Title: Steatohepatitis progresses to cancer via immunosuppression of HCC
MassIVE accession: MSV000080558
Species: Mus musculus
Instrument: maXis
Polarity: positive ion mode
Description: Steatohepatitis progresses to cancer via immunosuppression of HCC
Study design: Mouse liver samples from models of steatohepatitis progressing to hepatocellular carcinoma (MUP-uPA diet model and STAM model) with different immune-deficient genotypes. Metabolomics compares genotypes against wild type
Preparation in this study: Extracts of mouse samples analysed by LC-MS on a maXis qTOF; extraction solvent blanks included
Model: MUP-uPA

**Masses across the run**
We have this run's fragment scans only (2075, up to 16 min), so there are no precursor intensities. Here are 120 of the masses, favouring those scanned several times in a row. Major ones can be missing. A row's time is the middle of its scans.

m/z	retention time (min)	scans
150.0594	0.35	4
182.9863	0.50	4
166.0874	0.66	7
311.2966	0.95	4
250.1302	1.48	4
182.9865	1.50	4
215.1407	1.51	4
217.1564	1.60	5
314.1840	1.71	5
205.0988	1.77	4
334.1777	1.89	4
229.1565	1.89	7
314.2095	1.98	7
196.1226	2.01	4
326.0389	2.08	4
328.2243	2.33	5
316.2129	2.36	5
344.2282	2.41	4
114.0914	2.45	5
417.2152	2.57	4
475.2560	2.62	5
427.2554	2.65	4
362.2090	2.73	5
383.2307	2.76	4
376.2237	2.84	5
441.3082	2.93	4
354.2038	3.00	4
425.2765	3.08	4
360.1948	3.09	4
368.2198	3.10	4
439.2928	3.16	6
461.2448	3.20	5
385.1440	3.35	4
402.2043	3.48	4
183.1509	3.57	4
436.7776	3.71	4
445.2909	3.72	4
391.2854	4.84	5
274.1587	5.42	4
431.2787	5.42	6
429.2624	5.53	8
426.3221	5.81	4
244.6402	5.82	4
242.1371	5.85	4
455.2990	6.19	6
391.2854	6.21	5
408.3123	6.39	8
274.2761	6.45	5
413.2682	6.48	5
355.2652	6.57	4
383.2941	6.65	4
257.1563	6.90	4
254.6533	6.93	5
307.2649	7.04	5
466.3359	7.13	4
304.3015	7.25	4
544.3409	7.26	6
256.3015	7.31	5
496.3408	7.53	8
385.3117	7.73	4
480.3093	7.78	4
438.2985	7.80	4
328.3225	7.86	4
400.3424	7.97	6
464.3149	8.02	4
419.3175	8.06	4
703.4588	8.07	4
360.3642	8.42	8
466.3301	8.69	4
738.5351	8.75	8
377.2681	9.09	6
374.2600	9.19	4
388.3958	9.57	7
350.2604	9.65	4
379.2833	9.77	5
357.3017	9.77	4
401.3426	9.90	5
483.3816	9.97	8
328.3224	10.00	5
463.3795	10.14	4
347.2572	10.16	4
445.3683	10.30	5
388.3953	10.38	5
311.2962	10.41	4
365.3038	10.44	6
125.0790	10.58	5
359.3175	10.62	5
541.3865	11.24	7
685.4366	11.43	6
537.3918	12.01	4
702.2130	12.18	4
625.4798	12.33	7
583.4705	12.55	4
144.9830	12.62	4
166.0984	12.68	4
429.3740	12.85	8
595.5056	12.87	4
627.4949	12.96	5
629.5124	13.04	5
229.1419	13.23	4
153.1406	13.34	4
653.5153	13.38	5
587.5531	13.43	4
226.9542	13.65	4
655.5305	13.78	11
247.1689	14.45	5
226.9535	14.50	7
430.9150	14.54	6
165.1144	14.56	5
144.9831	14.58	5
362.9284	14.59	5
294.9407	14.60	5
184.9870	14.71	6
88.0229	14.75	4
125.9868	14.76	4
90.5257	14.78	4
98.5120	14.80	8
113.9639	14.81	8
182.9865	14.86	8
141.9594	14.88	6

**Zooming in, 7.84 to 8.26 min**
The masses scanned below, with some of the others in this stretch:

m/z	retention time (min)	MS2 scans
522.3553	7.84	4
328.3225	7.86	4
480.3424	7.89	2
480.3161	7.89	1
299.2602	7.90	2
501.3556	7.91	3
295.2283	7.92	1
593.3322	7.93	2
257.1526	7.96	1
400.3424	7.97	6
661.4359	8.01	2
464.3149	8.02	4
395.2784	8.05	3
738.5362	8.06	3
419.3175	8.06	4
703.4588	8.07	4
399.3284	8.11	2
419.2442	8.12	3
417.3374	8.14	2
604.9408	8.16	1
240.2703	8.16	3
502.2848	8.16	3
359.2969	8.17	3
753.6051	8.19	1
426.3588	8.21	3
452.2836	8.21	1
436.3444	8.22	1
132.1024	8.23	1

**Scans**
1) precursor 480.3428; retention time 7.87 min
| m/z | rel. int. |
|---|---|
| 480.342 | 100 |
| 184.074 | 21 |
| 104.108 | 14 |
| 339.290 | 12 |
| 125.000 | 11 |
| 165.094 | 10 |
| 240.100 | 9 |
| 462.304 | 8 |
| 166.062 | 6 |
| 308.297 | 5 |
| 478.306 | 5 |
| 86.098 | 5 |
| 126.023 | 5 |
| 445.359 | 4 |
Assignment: Best ion formula, uncertain: C24H51NO6P+.

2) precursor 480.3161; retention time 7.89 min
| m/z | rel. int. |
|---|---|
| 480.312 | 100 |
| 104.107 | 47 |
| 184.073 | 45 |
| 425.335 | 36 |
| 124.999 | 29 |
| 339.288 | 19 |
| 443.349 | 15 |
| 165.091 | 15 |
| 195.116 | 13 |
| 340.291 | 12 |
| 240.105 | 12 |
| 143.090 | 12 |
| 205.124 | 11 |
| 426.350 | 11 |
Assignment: Fragments with one fitting formula: 104.107 C5H14NO+. Commonly read as 104.107 (choline), though other structures fit.

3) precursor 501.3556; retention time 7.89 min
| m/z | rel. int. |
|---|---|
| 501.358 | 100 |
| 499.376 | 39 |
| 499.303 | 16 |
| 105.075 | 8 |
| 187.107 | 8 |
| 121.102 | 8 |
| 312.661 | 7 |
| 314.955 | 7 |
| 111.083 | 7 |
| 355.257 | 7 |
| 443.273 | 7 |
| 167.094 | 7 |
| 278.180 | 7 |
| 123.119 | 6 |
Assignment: Best ion formula, uncertain: C29H50NaO5+. This ion alone may not settle the call.

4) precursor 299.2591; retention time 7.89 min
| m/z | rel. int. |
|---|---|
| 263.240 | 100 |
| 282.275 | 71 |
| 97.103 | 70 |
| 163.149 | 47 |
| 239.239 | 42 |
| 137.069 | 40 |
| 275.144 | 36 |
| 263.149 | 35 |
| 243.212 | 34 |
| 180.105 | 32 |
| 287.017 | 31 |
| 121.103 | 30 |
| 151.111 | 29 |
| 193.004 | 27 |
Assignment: Best ion formula, uncertain: C18H35O3+.

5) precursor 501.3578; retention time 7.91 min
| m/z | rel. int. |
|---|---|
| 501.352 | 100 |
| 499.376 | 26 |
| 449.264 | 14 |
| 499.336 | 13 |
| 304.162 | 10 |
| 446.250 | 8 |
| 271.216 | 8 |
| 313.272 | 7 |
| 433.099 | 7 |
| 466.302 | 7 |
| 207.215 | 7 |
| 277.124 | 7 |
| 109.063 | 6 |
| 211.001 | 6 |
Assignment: Best ion formula, uncertain: C29H50NaO5+. This ion alone may not settle the call.

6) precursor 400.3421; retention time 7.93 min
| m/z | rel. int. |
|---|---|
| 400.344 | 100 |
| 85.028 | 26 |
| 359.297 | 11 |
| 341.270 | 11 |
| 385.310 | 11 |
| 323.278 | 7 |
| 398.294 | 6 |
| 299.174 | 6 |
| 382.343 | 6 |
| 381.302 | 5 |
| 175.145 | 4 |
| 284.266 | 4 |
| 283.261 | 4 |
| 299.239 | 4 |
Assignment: Best ion formula, uncertain: C23H46NO4+.

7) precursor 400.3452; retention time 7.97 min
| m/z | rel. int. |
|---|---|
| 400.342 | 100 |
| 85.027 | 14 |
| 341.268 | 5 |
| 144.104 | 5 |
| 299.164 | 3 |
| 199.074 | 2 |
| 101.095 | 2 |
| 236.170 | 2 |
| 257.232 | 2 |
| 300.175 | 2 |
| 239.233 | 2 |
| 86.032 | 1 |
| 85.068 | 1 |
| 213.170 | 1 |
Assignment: Best ion formula, uncertain: C23H46NO4+.
Fragment ions:
400.342: C23H46NO4+ (precursor)
341.268: C20H37O4+ loss of C3H9N
101.095: C6H13O+
85.027: C4H5O2+

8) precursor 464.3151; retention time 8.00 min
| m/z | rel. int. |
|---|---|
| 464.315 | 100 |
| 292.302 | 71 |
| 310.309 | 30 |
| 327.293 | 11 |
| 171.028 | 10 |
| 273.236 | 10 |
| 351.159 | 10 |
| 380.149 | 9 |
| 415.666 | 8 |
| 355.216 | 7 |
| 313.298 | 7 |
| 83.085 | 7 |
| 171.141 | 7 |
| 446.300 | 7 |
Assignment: A weak lead: LPE O-18:2, C23H46NO6P, [M+H]+. This scan alone may not settle the call.
Fragment ions:
464.315: C23H47NO6P+ (precursor)
446.300: C23H45NO5P+ loss of H2O
310.309: C20H40NO+ loss of C3H7O5P
292.302: C20H38N+ loss of C3H9O6P
83.085: C6H11+

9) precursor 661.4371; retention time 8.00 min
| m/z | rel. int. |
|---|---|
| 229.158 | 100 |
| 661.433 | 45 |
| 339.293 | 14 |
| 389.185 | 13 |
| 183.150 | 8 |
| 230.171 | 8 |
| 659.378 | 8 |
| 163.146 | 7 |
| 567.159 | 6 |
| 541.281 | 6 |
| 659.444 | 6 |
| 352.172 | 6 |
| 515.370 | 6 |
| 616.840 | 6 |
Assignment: Best ion formula, uncertain: C36H61N4O5S+. This scan alone may not settle the call.
Fragment ions:
661.433: C36H61N4O5S+ (precursor)
229.158: C16H21O+
183.150: C10H19N2O+
163.146: C12H19+

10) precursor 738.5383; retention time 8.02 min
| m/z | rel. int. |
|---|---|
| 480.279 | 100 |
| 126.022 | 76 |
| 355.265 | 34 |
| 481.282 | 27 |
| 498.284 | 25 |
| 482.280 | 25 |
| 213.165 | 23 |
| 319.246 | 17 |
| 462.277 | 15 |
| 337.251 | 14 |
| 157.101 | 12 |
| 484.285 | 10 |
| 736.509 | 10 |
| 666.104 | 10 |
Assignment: No annotation.

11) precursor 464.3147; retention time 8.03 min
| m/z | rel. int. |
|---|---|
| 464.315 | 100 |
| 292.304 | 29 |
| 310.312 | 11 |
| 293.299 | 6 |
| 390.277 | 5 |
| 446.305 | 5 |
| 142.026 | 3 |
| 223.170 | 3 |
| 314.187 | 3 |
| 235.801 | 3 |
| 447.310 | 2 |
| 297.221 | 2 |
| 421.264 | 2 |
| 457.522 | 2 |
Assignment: Best ion formula, uncertain: C23H47NO6P+.

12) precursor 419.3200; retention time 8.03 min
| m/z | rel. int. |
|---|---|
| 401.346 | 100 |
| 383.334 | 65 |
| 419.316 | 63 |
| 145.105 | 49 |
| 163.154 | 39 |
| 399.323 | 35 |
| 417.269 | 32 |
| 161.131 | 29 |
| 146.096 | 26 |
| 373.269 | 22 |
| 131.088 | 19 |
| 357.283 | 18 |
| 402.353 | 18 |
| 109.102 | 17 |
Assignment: Best ion formula, uncertain: C26H43O4+. This scan alone may not settle the call. Much of the strong signal is not assigned to this ion.

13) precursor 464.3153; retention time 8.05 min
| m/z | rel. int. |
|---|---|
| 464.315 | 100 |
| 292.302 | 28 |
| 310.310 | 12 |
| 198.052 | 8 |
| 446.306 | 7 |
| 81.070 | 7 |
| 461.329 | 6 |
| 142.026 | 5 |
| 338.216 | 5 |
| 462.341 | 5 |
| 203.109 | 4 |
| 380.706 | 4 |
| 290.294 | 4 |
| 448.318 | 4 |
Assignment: Best ion formula, uncertain: C23H47NO6P+.
Fragment ions:
464.315: C23H47NO6P+ (precursor)
446.306: C23H45NO5P+ loss of H2O
310.310: C20H40NO+ loss of C3H7O5P
292.302: C20H38N+ loss of C3H9O6P
203.109: C13H15O2+
198.052: C5H13NO5P+
142.026: C2H9NO4P+
81.070: C6H9+

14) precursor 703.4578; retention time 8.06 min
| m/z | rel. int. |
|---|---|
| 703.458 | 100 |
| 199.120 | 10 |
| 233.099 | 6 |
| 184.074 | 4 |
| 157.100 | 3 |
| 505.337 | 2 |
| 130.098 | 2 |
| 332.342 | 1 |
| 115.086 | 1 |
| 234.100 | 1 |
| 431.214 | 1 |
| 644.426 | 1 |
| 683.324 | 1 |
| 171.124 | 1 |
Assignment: Fragments with one fitting formula: 115.086 C5H11N2O+.

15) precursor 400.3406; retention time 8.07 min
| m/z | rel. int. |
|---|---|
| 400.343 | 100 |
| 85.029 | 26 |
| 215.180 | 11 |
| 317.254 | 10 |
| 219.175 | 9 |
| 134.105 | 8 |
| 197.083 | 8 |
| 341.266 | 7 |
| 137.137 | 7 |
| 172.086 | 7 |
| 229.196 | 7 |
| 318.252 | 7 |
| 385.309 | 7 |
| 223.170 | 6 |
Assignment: Lipid: CAR 16:0 (C23H45NO4, [M+H]+).
Fragment ions:
400.343: C23H46NO4+ (precursor)
341.266: C20H37O4+ loss of C3H9N
219.175: C15H23O+
215.180: C16H23+
85.029: C4H5O2+

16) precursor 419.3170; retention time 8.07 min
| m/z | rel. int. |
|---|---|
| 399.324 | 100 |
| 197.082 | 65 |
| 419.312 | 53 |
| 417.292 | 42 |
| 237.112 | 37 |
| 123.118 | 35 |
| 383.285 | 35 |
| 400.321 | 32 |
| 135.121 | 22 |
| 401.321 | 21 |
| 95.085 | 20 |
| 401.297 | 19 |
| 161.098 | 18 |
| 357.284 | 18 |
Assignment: Composition C26H43O4+; not identified further. This scan alone may not settle the call. Much of the strong signal is not assigned to this ion.

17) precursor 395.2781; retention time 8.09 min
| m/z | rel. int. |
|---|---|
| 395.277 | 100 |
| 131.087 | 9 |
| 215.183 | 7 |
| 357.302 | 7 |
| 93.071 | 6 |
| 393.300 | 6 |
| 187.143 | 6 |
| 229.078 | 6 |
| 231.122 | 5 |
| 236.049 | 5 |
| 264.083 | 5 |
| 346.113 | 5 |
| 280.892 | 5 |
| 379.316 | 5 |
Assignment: Best ion formula, uncertain: C23H39O5+.

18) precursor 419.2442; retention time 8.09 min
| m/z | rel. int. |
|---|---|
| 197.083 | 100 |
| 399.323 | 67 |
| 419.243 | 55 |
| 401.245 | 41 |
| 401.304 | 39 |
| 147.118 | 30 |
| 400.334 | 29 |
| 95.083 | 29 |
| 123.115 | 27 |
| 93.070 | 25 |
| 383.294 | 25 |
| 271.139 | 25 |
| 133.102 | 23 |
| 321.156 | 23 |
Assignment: Composition C24H35O6+; not identified further. This scan alone may not settle the call. Much of the strong signal is not assigned to this ion.

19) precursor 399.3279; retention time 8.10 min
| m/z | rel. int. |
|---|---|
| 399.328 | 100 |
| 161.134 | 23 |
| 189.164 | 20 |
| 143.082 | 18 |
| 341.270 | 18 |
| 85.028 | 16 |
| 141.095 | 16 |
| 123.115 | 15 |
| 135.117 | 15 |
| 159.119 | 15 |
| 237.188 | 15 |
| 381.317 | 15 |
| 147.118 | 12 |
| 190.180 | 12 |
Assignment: Best ion formula, uncertain: C27H43O2+.

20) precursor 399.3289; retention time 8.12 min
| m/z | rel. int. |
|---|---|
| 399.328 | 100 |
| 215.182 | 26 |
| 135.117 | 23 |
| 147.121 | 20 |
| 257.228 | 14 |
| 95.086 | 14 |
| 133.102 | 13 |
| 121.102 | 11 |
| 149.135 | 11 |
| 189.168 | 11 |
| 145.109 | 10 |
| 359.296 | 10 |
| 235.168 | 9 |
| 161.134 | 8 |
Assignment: Composition C27H43O2+; not identified further. This scan alone may not settle the call.

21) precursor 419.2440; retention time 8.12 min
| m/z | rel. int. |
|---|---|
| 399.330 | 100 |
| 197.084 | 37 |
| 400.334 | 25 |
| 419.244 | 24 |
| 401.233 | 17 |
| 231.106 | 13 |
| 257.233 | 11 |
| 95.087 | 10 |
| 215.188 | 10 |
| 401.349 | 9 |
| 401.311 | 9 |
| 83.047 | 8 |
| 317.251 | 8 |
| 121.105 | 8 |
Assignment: Best ion formula, uncertain: C24H35O6+. This scan alone may not settle the call. Much of the strong signal is not assigned to this ion.

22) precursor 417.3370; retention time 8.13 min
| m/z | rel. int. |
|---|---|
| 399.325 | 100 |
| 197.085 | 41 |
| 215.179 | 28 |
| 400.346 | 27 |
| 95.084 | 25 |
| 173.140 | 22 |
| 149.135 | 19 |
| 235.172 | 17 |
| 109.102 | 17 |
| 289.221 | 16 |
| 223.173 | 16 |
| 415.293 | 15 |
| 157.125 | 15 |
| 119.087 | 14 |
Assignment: Composition C27H45O3+; not identified further.

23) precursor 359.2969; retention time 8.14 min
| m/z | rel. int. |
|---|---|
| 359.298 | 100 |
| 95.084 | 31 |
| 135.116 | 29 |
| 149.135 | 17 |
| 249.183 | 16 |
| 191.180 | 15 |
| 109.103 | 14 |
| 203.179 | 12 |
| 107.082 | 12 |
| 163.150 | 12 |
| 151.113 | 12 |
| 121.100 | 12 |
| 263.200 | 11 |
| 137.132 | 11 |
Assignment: Best ion formula, uncertain: C24H39O2+.

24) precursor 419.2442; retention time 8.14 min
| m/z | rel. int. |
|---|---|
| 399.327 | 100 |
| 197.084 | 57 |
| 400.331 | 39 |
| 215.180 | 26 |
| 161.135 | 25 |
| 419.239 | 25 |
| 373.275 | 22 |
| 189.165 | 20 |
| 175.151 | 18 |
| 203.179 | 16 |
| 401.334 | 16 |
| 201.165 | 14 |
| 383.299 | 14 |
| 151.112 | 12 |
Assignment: Best ion formula, uncertain: C24H35O6+. This scan alone may not settle the call. Much of the strong signal is not assigned to this ion.

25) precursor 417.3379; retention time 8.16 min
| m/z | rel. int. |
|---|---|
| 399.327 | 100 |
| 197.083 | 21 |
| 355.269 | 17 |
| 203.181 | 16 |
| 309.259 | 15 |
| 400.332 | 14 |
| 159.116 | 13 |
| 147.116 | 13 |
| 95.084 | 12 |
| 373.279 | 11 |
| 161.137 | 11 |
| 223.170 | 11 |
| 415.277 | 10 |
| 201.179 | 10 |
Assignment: Best ion formula, uncertain: C27H45O3+.
Fragment ions:
399.327: C27H43O2+ loss of H2O
223.170: C14H23O2+ loss of C13H22O
159.116: C12H15+
147.116: C11H15+
95.084: C7H11+

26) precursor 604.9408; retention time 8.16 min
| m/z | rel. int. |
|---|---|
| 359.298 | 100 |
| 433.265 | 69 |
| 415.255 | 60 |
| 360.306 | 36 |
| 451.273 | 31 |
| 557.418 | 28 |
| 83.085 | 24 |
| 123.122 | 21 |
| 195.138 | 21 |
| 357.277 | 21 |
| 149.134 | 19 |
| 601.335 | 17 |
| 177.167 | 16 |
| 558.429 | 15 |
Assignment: Fragments with one fitting formula: 149.134 C11H17+, 83.085 C6H11+.

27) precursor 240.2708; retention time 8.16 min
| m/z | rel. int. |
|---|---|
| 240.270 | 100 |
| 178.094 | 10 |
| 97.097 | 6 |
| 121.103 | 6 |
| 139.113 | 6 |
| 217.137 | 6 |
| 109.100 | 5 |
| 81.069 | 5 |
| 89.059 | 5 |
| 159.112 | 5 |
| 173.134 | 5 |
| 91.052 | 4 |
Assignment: Best ion formula, uncertain: C16H34N+. Possibly formed in the source.

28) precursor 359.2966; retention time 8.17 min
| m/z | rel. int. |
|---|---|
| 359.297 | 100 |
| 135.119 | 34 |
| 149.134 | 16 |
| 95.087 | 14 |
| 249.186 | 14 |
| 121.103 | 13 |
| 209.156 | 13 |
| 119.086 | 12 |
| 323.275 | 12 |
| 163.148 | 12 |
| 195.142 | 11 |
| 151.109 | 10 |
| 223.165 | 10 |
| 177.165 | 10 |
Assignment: Best ion formula, uncertain: C24H39O2+.
Fragment ions:
359.297: C24H39O2+ (precursor)
323.275: C24H35+ loss of 2 H2O
249.186: C16H25O2+ loss of C8H14
177.165: C13H21+ loss of C11H18O2
163.148: C12H19+ loss of C12H20O2
149.134: C11H17+
121.103: C9H13+
119.086: C9H11+
95.087: C7H11+

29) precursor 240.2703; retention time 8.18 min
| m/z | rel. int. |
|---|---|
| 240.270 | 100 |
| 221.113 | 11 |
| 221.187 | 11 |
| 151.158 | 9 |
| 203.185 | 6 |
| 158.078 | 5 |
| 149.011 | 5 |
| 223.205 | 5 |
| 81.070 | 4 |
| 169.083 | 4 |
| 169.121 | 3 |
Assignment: Best ion formula, uncertain: C16H34N+. Possibly formed in the source.

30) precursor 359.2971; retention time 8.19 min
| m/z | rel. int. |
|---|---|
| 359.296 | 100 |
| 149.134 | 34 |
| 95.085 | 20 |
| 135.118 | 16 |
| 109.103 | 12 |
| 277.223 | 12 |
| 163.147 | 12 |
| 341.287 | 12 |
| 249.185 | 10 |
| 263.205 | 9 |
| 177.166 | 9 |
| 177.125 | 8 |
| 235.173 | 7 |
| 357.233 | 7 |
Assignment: Best ion formula, uncertain: C24H39O2+.

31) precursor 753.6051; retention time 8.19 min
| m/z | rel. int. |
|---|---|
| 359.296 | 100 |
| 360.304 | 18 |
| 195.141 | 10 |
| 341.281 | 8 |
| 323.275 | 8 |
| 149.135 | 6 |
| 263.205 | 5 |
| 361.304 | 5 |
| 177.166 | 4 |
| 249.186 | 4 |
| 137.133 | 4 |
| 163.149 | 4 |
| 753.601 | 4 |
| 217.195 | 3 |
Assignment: Composition C48H81O6+; not identified further.
Fragment ions:
753.601: C48H81O6+ (precursor)
359.296: C24H39O2+
341.281: C24H37O+
323.275: C24H35+
249.186: C16H25O2+

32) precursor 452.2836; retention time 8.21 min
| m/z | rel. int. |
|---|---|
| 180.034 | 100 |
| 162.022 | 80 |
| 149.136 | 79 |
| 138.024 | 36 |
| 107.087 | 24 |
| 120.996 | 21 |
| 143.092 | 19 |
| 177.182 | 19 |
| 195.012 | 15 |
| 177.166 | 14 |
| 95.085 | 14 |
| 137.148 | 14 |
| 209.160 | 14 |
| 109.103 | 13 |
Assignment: Best ion formula, uncertain: C25H42NO4S+. This scan alone may not settle the call.

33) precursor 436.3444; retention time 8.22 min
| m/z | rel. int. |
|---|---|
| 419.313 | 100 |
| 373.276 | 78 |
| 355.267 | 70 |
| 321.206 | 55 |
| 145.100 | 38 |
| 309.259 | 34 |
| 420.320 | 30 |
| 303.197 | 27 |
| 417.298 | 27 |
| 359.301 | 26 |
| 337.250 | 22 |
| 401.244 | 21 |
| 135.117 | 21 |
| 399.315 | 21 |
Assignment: Best ion formula, uncertain: C26H46NO4+.
Fragment ions:
419.313: C26H43O4+ loss of NH3
373.276: C24H37O3+
337.250: C24H33O+
321.206: C19H29O4+ loss of C7H17N
309.259: C23H33+
145.100: C11H13+
135.117: C10H15+

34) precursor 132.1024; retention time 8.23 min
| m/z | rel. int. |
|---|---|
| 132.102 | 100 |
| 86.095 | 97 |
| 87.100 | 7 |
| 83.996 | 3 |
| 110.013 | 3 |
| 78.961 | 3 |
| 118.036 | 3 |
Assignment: [M+H]+ of C6H13NO2; a weak lead is Leucine, CC(C)CC(N)C(=O)O or something close to it. Likely class: Carboxylic acids and derivatives.
Fragment ions:
132.102: C6H14NO2+ (precursor)
86.095: C5H12N+ loss of CH2O2

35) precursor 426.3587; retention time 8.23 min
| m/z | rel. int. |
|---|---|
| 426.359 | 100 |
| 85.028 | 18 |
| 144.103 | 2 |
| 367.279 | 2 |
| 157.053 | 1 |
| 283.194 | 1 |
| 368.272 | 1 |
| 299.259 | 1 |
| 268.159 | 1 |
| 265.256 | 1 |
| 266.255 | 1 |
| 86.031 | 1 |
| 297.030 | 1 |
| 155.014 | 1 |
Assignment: CAR 18:1, C25H47NO4, [M+H]+; acylcarnitine by its class-specific fragments.
Fragment ions:
426.359: C25H48NO4+ (precursor)
299.259: C18H35O3+ loss of C7H13NO
144.103: C7H14NO2+
85.028: C4H5O2+

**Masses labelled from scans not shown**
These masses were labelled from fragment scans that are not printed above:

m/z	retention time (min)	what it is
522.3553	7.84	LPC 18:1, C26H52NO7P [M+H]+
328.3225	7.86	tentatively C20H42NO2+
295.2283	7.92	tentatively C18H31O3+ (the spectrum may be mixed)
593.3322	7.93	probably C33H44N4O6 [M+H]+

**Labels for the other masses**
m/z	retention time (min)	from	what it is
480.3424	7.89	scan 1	tentatively C24H51NO6P+
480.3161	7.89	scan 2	unassigned
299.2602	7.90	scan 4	tentatively C18H35O3+
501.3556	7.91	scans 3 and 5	tentatively C29H50NaO5+
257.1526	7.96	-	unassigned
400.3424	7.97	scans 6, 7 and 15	CAR 16:0, C23H45NO4 [M+H]+
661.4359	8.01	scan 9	tentatively C36H61N4O5S+
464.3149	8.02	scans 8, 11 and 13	tentatively LPE O-18:2, C23H46NO6P [M+H]+
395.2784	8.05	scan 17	tentatively C23H39O5+
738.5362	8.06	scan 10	unassigned
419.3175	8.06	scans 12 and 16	tentatively C26H43O4+ (the spectrum may be mixed)
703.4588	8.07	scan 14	unassigned
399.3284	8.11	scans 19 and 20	tentatively C27H43O2+
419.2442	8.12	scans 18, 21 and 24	probably C24H35O6+ (the spectrum may be mixed)
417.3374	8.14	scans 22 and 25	probably C27H45O3+
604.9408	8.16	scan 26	unassigned
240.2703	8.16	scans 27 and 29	tentatively C16H34N+
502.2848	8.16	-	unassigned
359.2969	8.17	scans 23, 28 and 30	tentatively C24H39O2+
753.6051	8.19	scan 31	C48H81O6+
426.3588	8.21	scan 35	CAR 18:1, C25H47NO4 [M+H]+
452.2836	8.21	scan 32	tentatively C25H42NO4S+
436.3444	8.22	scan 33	tentatively C26H46NO4+
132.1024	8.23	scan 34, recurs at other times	tentatively Leucine or an isomer, C6H13NO2 [M+H]+ (perhaps background, or a peak's tail)